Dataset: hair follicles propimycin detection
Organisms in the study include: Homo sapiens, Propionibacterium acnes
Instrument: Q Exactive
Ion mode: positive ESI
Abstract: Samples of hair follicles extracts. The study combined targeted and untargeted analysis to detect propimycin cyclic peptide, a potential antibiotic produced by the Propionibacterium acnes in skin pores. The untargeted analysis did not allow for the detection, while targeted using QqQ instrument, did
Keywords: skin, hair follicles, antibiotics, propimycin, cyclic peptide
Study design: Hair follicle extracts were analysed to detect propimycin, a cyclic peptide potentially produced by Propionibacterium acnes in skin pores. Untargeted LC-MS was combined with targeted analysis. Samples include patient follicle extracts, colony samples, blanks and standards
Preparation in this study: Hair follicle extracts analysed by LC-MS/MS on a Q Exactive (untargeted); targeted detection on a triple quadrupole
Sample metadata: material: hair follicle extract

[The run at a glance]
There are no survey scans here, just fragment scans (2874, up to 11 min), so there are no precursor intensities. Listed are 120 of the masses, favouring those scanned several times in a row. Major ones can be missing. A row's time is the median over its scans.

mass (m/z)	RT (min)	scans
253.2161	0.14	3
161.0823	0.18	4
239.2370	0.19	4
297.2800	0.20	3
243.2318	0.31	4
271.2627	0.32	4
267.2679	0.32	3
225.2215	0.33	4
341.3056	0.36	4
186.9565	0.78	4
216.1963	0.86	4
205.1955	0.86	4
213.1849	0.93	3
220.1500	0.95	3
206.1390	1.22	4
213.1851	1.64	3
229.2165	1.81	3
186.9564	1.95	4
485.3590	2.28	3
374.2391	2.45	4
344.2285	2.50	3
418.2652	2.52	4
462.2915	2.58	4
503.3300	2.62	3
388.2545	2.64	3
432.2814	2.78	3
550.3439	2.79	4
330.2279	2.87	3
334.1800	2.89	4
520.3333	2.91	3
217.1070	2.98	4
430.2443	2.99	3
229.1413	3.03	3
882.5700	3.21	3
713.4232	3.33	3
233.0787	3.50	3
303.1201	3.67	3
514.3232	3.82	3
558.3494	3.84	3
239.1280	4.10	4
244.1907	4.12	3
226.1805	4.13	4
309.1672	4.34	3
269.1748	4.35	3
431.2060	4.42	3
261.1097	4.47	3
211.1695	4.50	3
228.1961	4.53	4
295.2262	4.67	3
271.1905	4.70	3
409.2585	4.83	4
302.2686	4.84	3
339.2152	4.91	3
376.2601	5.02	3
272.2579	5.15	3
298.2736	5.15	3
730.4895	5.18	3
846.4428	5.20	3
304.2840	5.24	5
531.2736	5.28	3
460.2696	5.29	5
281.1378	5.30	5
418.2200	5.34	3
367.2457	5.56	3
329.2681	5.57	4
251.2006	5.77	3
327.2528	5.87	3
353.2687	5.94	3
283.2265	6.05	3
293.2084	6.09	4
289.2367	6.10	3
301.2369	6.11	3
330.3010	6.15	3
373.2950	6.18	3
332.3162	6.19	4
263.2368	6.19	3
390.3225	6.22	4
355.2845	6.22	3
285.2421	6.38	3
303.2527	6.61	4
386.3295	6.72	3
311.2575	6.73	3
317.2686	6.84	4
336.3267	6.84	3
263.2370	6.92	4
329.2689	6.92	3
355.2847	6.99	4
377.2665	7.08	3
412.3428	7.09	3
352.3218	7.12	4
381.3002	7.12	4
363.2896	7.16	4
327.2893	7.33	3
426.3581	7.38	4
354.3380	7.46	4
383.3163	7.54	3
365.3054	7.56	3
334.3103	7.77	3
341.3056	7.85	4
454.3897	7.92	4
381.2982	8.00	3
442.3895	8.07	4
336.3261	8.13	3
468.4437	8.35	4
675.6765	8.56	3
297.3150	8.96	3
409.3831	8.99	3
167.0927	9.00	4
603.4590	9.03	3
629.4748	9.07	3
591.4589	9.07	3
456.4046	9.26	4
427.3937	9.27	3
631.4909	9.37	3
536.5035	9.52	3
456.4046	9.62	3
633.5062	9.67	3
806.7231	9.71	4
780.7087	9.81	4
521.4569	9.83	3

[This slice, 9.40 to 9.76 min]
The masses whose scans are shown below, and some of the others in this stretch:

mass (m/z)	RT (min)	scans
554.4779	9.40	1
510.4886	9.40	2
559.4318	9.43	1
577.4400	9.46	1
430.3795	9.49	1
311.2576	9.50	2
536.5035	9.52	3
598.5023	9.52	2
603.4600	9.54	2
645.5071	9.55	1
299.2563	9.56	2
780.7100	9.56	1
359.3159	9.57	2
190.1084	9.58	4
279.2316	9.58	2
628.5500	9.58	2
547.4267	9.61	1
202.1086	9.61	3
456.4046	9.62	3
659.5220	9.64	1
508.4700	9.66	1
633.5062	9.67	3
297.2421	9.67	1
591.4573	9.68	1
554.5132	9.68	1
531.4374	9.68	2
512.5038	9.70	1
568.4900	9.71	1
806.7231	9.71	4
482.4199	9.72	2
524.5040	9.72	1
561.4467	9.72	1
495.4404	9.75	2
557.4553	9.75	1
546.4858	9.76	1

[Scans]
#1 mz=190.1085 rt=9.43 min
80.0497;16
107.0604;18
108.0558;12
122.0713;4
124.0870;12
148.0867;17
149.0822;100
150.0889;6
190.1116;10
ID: Ion formula C9H12N5+; adduct and structure open.
Peaks:
  80.0497 = C5H6N+
  107.0604 = C6H7N2+ (C3H5N3 lost)
  108.0558 = C5H6N3+ (C4H6N2 lost)
  122.0713 = C6H8N3+ (C3H4N2 lost)
  124.0870 = C6H10N3+ (C3H2N2 lost)
  148.0867 = C8H10N3+ (CH2N2 lost)
  149.0822 = C7H9N4+ (C2H3N lost)

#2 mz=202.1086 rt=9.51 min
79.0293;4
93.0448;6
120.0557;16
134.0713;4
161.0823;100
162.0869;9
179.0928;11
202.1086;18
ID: Ion formula C10H12N5+; adduct and structure open.
Peaks:
  79.0293 = C4H3N2+
  93.0448 = C5H5N2+
  120.0557 = C6H6N3+ (C4H6N2 lost)
  134.0713 = C7H8N3+ (C3H4N2 lost)
  161.0823 = C8H9N4+ (C2H3N lost)
  202.1086 = precursor

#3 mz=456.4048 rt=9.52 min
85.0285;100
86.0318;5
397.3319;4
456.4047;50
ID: Lipid: CAR 20:0 (C27H53NO4, [M+H]+).
Peaks:
  85.0285 = C4H5O2+
  397.3319 = C24H45O4+ (C3H9N lost)
  456.4047 = precursor

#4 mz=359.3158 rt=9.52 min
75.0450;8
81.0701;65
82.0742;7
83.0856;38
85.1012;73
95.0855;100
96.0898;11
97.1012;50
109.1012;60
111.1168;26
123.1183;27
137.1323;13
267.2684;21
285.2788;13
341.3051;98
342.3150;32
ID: C21H42O4, [M+H]+: MG 18:0 or an isomer (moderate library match).
Peaks:
  75.0450 = C3H7O2+
  81.0701 = C6H9+
  83.0856 = C6H11+
  85.1012 = C6H13+
  95.0855 = C7H11+
  97.1012 = C7H13+
  109.1012 = C8H13+
  111.1168 = C8H15+
  137.1323 = C10H17+
  267.2684 = C18H35O+ (C3H8O3 lost)
  285.2788 = C18H37O2+ (C3H6O2 lost)
  341.3051 = C21H41O3+ (H2O lost)

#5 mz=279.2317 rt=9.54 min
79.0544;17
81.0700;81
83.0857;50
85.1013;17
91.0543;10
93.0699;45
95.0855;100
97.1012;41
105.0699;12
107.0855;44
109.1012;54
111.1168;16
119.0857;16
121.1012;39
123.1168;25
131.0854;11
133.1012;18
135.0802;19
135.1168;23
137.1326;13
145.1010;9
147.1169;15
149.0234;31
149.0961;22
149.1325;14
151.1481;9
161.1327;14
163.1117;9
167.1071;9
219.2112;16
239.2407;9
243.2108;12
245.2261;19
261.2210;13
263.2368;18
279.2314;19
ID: Ion formula C18H31O2+; adduct and structure open. May be an in-source fragment.
Peaks:
  79.0544 = C6H7+
  81.0700 = C6H9+
  83.0857 = C6H11+
  85.1013 = C6H13+
  91.0543 = C7H7+
  93.0699 = C7H9+
  95.0855 = C7H11+
  97.1012 = C7H13+
  105.0699 = C8H9+
  107.0855 = C8H11+
  109.1012 = C8H13+
  111.1168 = C8H15+
  119.0857 = C9H11+
  131.0854 = C10H11+
  133.1012 = C10H13+
  135.0802 = C9H11O+
  137.1326 = C10H17+
  145.1010 = C11H13+
  147.1169 = C11H15+
  149.0961 = C10H13O+
  151.1481 = C11H19+
  161.1327 = C12H17+
  163.1117 = C11H15O+
  167.1071 = C10H15O2+
  219.2112 = C16H27+ (C2H4O2 lost)
  243.2108 = C18H27+ (2 H2O lost)
  261.2210 = C18H29O+ (H2O lost)
  279.2314 = precursor

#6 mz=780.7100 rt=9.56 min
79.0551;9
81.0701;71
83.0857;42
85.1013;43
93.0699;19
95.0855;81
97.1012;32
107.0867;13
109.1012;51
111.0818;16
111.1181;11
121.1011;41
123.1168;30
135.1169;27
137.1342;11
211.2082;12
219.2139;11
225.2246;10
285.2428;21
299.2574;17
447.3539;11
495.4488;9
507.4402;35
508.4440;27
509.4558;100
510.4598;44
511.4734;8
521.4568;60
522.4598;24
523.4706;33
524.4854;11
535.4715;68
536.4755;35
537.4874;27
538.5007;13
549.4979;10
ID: Lipid: TG 45:1 (C48H90O6, [M+NH4]+). Sum composition; the individual chains are not resolved.
Peaks:
  79.0551 = C6H7+
  81.0701 = C6H9+
  83.0857 = C6H11+
  85.1013 = C6H13+
  93.0699 = C7H9+
  95.0855 = C7H11+
  97.1012 = C7H13+
  109.1012 = C8H13+
  285.2428 = C17H33O3+
  299.2574 = C18H35O3+
  507.4402 = C32H59O4+
  509.4558 = C32H61O4+
  511.4734 = C32H63O4+
  521.4568 = C33H61O4+
  523.4706 = C33H63O4+
  535.4715 = C34H63O4+
  537.4874 = C34H65O4+

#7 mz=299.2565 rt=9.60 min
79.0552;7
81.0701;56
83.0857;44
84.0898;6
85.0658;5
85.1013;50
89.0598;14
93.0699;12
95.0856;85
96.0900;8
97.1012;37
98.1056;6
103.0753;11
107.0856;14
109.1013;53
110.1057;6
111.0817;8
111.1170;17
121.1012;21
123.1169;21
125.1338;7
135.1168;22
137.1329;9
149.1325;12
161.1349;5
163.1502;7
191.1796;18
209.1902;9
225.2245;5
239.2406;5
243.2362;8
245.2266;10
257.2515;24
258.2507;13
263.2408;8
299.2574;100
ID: Best ion formula, uncertain: C18H35O3+.
Peaks:
  79.0552 = C6H7+
  81.0701 = C6H9+
  83.0857 = C6H11+
  85.0658 = C5H9O+
  85.1013 = C6H13+
  93.0699 = C7H9+
  95.0856 = C7H11+
  97.1012 = C7H13+
  103.0753 = C5H11O2+
  107.0856 = C8H11+
  109.1013 = C8H13+
  111.1170 = C8H15+
  137.1329 = C10H17+
  209.1902 = C14H25O+ (C4H10O2 lost)
  245.2266 = C18H29+ (3 H2O lost)
  299.2574 = precursor

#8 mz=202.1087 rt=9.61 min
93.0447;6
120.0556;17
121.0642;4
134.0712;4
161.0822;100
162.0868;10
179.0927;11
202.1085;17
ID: Ion formula C10H12N5+; adduct and structure open.
Peaks:
  93.0447 = C5H5N2+
  120.0556 = C6H6N3+ (C4H6N2 lost)
  134.0712 = C7H8N3+ (C3H4N2 lost)
  161.0822 = C8H9N4+ (C2H3N lost)
  202.1085 = precursor

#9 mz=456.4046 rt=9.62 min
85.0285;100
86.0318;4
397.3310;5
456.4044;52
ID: acylcarnitine; CAR 20:0; C27H53NO4; [M+H]+. Branching and the place of the chain on the backbone are not determined.
Peaks:
  85.0285 = C4H5O2+
  397.3310 = C24H45O4+ (C3H9N lost)
  456.4044 = precursor

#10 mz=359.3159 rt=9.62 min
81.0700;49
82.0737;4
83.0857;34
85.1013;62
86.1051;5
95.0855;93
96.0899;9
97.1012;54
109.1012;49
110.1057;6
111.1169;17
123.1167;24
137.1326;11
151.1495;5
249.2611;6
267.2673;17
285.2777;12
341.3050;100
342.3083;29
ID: [M+H]+ of C21H42O4. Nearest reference: MG 18:0; the fit is partial. The spectrum gives chain length, not branching or attachment site.
Peaks:
  81.0700 = C6H9+
  83.0857 = C6H11+
  85.1013 = C6H13+
  95.0855 = C7H11+
  97.1012 = C7H13+
  109.1012 = C8H13+
  111.1169 = C8H15+
  137.1326 = C10H17+
  267.2673 = C18H35O+ (C3H8O3 lost)
  285.2777 = C18H37O2+ (C3H6O2 lost)
  341.3050 = C21H41O3+ (H2O lost)

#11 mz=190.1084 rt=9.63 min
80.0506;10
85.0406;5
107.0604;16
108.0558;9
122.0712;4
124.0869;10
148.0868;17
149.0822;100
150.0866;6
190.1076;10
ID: Ion formula C9H12N5+; adduct and structure open.
Peaks:
  107.0604 = C6H7N2+ (C3H5N3 lost)
  108.0558 = C5H6N3+ (C4H6N2 lost)
  122.0712 = C6H8N3+ (C3H4N2 lost)
  124.0869 = C6H10N3+ (C3H2N2 lost)
  148.0868 = C8H10N3+ (CH2N2 lost)
  149.0822 = C7H9N4+ (C2H3N lost)
  190.1076 = precursor

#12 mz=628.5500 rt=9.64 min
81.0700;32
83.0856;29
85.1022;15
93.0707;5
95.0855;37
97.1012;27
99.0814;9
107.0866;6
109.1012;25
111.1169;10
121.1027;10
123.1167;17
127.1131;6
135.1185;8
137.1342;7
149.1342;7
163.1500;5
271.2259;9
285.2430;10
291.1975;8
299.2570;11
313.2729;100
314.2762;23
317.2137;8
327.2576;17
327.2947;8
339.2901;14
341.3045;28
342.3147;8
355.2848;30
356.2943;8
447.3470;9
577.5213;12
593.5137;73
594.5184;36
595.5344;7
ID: Best ion formula, uncertain: C37H74NO6+.
Peaks:
  81.0700 = C6H9+
  83.0856 = C6H11+
  85.1022 = C6H13+
  93.0707 = C7H9+
  95.0855 = C7H11+
  97.1012 = C7H13+
  99.0814 = C6H11O+
  109.1012 = C8H13+
  111.1169 = C8H15+
  271.2259 = C16H31O3+
  285.2430 = C17H33O3+
  299.2570 = C18H35O3+
  313.2729 = C19H37O3+
  327.2576 = C22H33NO+•
  339.2901 = C21H39O3+
  341.3045 = C21H41O3+
  342.3147 = C24H40N+
  355.2848 = C21H39O4+
  593.5137 = C37H69O5+ (H2O + NH3 lost)

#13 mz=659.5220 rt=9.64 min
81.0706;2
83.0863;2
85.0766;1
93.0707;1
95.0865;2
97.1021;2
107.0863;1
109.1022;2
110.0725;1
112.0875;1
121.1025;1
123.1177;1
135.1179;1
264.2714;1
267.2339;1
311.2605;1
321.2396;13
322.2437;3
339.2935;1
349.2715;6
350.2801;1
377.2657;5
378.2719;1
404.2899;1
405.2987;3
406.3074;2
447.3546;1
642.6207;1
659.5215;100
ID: Likely formula C39H72O6 ([M+Na]+, ion C39H72NaO6+).
Structure candidates for C39H72O6 [M+Na]+, most likely first:
  0.11 CCCCCCC(O)CC=CCCCCCCCC(=O)OCCCOC(=O)CCCCCCCC=CCC(O)CCCCCC
  0.05 CCCCCCCCC1OC1CCCCCCCC(=O)OCC(C)OC(=O)CCCCCCCC1OC1CCCCCCCC
  0.84 not listed
Peaks:
  81.0706 = C6H9+
  83.0863 = C6H11+
  93.0707 = C7H9+
  95.0865 = C7H11+
  97.1021 = C7H13+
  107.0863 = C8H11+
  321.2396 = C18H34NaO3+
  349.2715 = C20H38NaO3+
  377.2657 = C21H38NaO4+
  659.5215 = precursor

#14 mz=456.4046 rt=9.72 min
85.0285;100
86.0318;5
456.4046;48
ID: acylcarnitine; CAR 20:0; C27H53NO4; [M+H]+.
Peaks:
  85.0285 = C4H5O2+
  456.4046 = precursor

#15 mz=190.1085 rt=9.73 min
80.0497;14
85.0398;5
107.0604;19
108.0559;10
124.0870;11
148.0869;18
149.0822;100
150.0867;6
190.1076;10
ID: Ion formula C9H12N5+; adduct and structure open.
Peaks:
  80.0497 = C5H6N+
  107.0604 = C6H7N2+ (C3H5N3 lost)
  108.0559 = C5H6N3+ (C4H6N2 lost)
  124.0870 = C6H10N3+ (C3H2N2 lost)
  148.0869 = C8H10N3+ (CH2N2 lost)
  149.0822 = C7H9N4+ (C2H3N lost)
  190.1076 = precursor

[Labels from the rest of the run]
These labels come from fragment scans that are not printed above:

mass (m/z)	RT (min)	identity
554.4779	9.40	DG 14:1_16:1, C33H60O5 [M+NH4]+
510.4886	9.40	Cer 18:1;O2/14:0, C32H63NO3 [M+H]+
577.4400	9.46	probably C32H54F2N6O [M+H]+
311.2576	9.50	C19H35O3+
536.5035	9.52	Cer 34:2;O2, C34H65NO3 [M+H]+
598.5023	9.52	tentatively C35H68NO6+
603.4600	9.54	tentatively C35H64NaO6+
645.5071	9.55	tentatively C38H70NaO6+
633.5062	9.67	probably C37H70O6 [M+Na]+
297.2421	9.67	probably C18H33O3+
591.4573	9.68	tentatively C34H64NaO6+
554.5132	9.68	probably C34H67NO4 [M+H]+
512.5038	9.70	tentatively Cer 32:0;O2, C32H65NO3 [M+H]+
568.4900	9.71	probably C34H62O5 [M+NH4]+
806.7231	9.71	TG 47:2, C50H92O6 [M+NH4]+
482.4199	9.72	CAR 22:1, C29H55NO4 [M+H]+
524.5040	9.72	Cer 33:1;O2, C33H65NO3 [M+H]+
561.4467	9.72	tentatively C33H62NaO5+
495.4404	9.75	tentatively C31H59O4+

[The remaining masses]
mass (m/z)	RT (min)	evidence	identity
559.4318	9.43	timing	probably [M+Na]+ of the molecule that gives 554.4779 (DG 14:1_16:1)
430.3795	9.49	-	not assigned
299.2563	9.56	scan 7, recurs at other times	tentatively C18H35O3+ (perhaps background, or a peak's tail)
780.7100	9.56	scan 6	TG 45:1, C48H90O6 [M+NH4]+
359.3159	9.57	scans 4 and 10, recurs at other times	tentatively MG 18:0 or an isomer, C21H42O4 [M+H]+ (perhaps background, or a peak's tail)
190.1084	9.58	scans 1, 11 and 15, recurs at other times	C9H12N5+ (perhaps background, or a peak's tail)
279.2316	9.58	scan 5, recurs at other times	C18H31O2+ (perhaps background, or a peak's tail)
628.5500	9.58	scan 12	tentatively C37H74NO6+
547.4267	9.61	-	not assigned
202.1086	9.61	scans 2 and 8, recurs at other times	C10H12N5+ (perhaps background, or a peak's tail)
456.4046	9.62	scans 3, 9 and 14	CAR 20:0, C27H53NO4 [M+H]+
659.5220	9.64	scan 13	probably C39H72O6 [M+Na]+
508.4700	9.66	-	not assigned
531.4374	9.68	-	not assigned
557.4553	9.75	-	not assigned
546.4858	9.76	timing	probably [M+Na]+ of the molecule that gives 524.5040 (Cer 33:1;O2)

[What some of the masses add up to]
- At 9.40 min, 2 masses probably come from one molecule, DG 14:1_16:1 (C33H60O5): 554.4779 [M+NH4]+ and 559.4318 [M+Na]+.
- At 9.72 min, 2 masses probably come from one molecule, Cer 33:1;O2 (C33H65NO3): 524.5040 [M+H]+ and 546.4858 [M+Na]+.